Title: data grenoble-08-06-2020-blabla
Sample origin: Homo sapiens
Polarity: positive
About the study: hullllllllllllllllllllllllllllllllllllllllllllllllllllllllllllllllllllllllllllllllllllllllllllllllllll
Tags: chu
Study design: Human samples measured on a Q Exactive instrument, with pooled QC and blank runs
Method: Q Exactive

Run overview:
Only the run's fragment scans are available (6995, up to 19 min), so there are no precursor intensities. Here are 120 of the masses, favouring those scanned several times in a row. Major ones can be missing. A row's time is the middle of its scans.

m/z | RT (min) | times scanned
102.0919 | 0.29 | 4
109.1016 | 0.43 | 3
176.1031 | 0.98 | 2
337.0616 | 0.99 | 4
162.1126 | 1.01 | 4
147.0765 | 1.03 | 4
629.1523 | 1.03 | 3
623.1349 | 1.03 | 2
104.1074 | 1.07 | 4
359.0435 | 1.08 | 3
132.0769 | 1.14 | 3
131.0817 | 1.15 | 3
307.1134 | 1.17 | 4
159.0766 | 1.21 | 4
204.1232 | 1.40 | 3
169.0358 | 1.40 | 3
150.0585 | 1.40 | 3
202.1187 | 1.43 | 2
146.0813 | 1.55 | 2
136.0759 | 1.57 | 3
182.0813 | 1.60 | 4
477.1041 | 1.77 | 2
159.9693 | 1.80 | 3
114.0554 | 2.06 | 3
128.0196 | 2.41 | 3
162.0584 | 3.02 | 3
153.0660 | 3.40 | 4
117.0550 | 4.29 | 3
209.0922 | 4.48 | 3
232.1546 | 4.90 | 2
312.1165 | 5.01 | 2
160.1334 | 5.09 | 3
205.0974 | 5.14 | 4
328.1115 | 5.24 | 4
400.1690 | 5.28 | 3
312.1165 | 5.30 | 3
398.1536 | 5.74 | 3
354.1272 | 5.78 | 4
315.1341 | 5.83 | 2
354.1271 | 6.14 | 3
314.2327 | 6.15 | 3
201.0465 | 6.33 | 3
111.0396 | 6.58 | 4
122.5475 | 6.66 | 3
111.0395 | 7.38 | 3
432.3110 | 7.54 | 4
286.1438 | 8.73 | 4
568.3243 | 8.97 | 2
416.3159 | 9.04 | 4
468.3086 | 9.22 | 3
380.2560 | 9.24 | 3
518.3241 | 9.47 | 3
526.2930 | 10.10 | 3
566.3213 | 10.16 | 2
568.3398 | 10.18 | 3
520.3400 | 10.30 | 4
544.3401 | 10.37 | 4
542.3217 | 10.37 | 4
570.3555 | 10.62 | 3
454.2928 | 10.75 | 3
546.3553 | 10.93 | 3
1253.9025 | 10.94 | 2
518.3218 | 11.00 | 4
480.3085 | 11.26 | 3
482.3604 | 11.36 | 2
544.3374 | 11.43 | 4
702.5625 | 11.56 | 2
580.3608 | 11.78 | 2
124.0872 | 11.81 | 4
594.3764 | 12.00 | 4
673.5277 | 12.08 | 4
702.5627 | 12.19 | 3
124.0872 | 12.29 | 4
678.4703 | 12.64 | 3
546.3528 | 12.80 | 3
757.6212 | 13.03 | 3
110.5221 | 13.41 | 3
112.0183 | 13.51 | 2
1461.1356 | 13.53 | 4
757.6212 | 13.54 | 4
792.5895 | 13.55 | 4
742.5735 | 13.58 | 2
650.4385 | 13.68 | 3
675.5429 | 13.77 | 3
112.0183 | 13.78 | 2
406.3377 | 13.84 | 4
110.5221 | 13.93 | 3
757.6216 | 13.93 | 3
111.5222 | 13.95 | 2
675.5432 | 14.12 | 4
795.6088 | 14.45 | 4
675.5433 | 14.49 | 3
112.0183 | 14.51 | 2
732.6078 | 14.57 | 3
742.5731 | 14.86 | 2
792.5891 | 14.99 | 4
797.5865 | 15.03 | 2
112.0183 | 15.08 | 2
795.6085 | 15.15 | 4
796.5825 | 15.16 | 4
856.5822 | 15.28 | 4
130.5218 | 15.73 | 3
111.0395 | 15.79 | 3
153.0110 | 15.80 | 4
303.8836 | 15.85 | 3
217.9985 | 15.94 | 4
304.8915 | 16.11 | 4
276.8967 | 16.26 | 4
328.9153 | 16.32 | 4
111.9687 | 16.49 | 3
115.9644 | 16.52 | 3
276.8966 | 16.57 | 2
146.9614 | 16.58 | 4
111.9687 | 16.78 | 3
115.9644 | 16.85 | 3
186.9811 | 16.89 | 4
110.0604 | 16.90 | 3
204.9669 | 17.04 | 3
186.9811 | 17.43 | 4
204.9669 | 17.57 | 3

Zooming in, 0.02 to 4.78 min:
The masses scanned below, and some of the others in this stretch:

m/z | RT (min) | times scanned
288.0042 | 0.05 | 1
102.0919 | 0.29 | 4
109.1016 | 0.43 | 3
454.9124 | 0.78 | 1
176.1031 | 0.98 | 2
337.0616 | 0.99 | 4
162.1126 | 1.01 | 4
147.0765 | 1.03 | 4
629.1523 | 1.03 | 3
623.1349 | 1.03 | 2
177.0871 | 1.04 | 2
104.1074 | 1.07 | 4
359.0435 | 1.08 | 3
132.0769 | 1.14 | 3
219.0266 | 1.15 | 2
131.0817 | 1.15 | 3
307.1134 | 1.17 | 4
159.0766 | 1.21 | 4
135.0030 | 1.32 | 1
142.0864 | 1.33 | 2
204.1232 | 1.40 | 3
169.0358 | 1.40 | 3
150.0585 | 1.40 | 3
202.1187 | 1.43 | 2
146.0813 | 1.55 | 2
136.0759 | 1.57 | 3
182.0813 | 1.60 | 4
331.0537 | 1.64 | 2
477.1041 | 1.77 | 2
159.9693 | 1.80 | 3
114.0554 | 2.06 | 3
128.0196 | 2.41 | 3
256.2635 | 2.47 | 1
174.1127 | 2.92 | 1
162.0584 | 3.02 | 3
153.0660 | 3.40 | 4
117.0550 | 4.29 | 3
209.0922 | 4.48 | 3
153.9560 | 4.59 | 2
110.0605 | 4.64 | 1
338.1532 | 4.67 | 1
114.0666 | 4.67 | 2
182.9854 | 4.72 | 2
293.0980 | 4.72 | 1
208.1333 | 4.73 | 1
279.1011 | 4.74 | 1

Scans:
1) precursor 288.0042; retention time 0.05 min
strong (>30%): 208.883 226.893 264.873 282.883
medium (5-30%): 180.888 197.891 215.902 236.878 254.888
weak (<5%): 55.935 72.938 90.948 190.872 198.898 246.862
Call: Reads as inorganic or metal-containing ion.

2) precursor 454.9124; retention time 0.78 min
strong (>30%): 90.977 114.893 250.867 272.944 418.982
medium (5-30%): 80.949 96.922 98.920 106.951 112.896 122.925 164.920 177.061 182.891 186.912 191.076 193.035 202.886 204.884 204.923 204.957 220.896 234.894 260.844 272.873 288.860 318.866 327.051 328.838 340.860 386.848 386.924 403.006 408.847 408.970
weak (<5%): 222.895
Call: Reads as inorganic or metal-containing ion.

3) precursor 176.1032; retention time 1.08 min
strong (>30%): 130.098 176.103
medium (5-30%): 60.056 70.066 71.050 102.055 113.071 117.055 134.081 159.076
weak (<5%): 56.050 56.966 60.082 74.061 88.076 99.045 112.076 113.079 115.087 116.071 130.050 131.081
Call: Losses from the precursor: NH3 to 159.076, CH2O2 to 130.098. [M+H]+ of C6H13N3O3; best candidate, uncertain: 5-Guanidino-2-hydroxypentanoic acid, N=C(N)NCCCC(O)C(=O)O.
Structure candidates for C6H13N3O3 [M+H]+, most likely first:
  61% 5-Guanidino-2-hydroxypentanoic acid, N=C(N)NCCCC(O)C(=O)O
  39% other

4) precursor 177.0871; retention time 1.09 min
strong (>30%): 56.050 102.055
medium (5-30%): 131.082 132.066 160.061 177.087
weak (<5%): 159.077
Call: Losses from the precursor: C2H5NO2 to 102.055. Likely Ethylenediaminediacetic acid, O=C(O)CNCCNCC(=O)O (C6H12N2O4, [M+H]+). Likely class: Carboxylic acids and derivatives.
Structure candidates for C6H12N2O4 [M+H]+, most likely first:
  72% Ethylenediaminediacetic acid, O=C(O)CNCCNCC(=O)O
  11% 2-[2-aminoethyl(carboxymethyl)amino]acetic acid, NCCN(CC(=O)O)CC(=O)O
  17% other

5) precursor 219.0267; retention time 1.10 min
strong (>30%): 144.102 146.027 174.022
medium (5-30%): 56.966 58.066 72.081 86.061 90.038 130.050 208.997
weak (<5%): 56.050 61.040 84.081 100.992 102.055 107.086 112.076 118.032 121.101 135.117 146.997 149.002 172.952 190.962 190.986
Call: Small ions: 130.050 C5H8NO3+, 86.061 C4H8NO+, 58.066 C3H8N+. No confident formula. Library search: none.

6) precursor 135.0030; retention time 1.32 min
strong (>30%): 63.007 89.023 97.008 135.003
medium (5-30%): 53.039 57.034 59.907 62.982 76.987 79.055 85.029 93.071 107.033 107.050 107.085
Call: No confident formula. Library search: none.

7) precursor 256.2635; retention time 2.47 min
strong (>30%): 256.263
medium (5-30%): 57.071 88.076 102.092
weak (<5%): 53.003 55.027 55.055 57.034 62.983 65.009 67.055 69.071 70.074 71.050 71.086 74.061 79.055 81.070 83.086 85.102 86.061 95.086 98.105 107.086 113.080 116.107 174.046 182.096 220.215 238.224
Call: Peaks explained: 102.092 C5H12NO+, 88.076 C4H10NO+, 74.061 C3H8NO+, 57.071 C4H9+. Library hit: Palmitamide; C16H33NO; [M+H]+; CCCCCCCCCCCCCCCC(N)=O. The spectrum does not place double bonds or branches.

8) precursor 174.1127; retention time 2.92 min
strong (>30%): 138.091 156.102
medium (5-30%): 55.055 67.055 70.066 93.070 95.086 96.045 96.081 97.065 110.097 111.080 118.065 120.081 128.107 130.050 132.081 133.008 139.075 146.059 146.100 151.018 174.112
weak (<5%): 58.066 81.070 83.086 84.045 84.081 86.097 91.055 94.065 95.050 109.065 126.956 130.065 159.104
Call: Composition C8H16NO3+; not identified further.

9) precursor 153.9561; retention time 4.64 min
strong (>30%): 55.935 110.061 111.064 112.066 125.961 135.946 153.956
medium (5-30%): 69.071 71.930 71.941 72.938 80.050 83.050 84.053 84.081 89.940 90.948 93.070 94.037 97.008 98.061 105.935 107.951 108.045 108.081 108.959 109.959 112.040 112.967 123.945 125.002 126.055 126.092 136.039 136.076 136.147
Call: Probably not a sample metabolite as such: iron adduct ion, FeCH6O5+.

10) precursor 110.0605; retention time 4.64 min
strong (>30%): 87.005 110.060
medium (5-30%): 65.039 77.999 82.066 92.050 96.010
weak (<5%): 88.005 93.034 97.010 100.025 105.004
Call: Losses from the precursor: H2O to 92.050, CO to 82.066, CH3NO to 65.039. C6H8NO+; most likely C6H7NO as [M+H]+. No structure assigned.

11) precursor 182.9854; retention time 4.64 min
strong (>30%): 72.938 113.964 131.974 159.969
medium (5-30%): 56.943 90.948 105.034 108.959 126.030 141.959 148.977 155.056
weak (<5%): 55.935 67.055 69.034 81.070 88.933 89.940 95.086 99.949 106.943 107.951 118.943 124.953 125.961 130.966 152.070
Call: Reads as inorganic or metal-containing ion.

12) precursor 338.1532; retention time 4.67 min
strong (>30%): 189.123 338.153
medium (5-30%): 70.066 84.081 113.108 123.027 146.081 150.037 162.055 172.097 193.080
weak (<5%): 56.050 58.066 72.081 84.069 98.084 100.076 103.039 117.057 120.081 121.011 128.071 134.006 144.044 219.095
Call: C16H24N3O3S+; most likely C16H23N3O3S as [M+H]+. No structure assigned.

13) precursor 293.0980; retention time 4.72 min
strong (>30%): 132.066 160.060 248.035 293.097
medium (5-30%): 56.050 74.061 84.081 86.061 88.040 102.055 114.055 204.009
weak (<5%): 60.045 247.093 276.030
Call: Likely EDTA, O=C(O)CN(CCN(CC(=O)O)CC(=O)O)CC(=O)O (C10H16N2O8, [M+H]+).
Structure candidates for C10H16N2O8 [M+H]+, most likely first:
  82% EDTA, O=C(O)CN(CCN(CC(=O)O)CC(=O)O)CC(=O)O
  3% O=CC(O)N(CCN(CC(=O)O)CC(=O)O)CC(=O)O
  15% other

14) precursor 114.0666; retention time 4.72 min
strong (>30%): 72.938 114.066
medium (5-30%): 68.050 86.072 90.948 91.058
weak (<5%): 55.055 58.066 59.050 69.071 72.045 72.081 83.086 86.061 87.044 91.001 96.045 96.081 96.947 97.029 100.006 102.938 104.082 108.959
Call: Losses from the precursor: CO to 86.072. Best ion formula, uncertain: C4H8N3O+.

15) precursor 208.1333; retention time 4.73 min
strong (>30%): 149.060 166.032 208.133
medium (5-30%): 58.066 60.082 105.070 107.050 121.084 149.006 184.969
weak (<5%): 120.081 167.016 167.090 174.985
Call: Composition C12H18NO2+; not identified further.

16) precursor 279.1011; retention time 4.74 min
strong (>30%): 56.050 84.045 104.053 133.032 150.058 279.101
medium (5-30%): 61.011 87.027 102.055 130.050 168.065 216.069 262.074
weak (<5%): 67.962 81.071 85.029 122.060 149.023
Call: C10H18N2O5S, seen as [M+H]+. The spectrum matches gamma-Glutamylmethionine, C(CC(N)C(=O)O)C(O)=NC(CCSC)C(=O)O (MSI level 2).

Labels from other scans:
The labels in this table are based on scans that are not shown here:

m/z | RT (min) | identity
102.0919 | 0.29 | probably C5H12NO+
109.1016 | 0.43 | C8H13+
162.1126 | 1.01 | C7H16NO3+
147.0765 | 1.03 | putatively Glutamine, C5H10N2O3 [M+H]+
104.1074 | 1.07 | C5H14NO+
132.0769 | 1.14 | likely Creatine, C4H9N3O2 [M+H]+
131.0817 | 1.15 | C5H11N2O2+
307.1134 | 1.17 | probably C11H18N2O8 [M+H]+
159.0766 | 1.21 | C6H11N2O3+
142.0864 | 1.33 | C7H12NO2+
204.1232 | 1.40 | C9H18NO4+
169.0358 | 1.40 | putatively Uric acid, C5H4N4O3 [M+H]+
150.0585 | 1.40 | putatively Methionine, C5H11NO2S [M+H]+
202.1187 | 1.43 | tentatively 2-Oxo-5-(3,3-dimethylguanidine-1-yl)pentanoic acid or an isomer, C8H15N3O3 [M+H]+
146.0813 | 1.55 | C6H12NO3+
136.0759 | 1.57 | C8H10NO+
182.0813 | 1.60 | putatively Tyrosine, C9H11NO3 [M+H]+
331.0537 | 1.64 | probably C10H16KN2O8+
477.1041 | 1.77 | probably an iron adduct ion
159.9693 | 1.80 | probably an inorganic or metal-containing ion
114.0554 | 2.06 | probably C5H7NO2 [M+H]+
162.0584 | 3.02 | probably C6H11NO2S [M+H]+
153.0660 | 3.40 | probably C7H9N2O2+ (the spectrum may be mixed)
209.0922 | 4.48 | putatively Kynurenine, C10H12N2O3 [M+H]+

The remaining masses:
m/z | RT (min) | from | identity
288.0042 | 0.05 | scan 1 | probably an inorganic or metal-containing ion
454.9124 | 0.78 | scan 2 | probably an inorganic or metal-containing ion
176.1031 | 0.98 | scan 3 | tentatively 5-Guanidino-2-hydroxypentanoic acid, C6H13N3O3 [M+H]+
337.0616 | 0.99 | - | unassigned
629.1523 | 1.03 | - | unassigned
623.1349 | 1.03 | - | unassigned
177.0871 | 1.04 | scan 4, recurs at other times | likely Ethylenediaminediacetic acid, C6H12N2O4 [M+H]+ (perhaps background, or a peak's tail)
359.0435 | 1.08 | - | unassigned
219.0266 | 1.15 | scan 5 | unassigned
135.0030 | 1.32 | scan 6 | unassigned
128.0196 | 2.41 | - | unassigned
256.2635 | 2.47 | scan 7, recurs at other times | putatively Palmitamide or an isomer, C16H33NO [M+H]+, usually a lab contaminant (perhaps background, or a peak's tail)
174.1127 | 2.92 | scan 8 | C8H16NO3+
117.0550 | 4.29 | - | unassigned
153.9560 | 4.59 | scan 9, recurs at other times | probably an iron adduct ion (perhaps background, or a peak's tail)
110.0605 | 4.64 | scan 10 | probably C6H7NO [M+H]+
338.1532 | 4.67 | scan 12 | probably C16H23N3O3S [M+H]+
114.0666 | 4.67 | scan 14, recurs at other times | tentatively C4H8N3O+ (perhaps background, or a peak's tail)
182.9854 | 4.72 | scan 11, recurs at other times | probably an inorganic or metal-containing ion (perhaps background, or a peak's tail)
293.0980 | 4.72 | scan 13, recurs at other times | likely EDTA, C10H16N2O8 [M+H]+, usually a lab contaminant (perhaps background, or a peak's tail)
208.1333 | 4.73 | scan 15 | C12H18NO2+
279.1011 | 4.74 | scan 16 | putatively gamma-Glutamylmethionine, C10H18N2O5S [M+H]+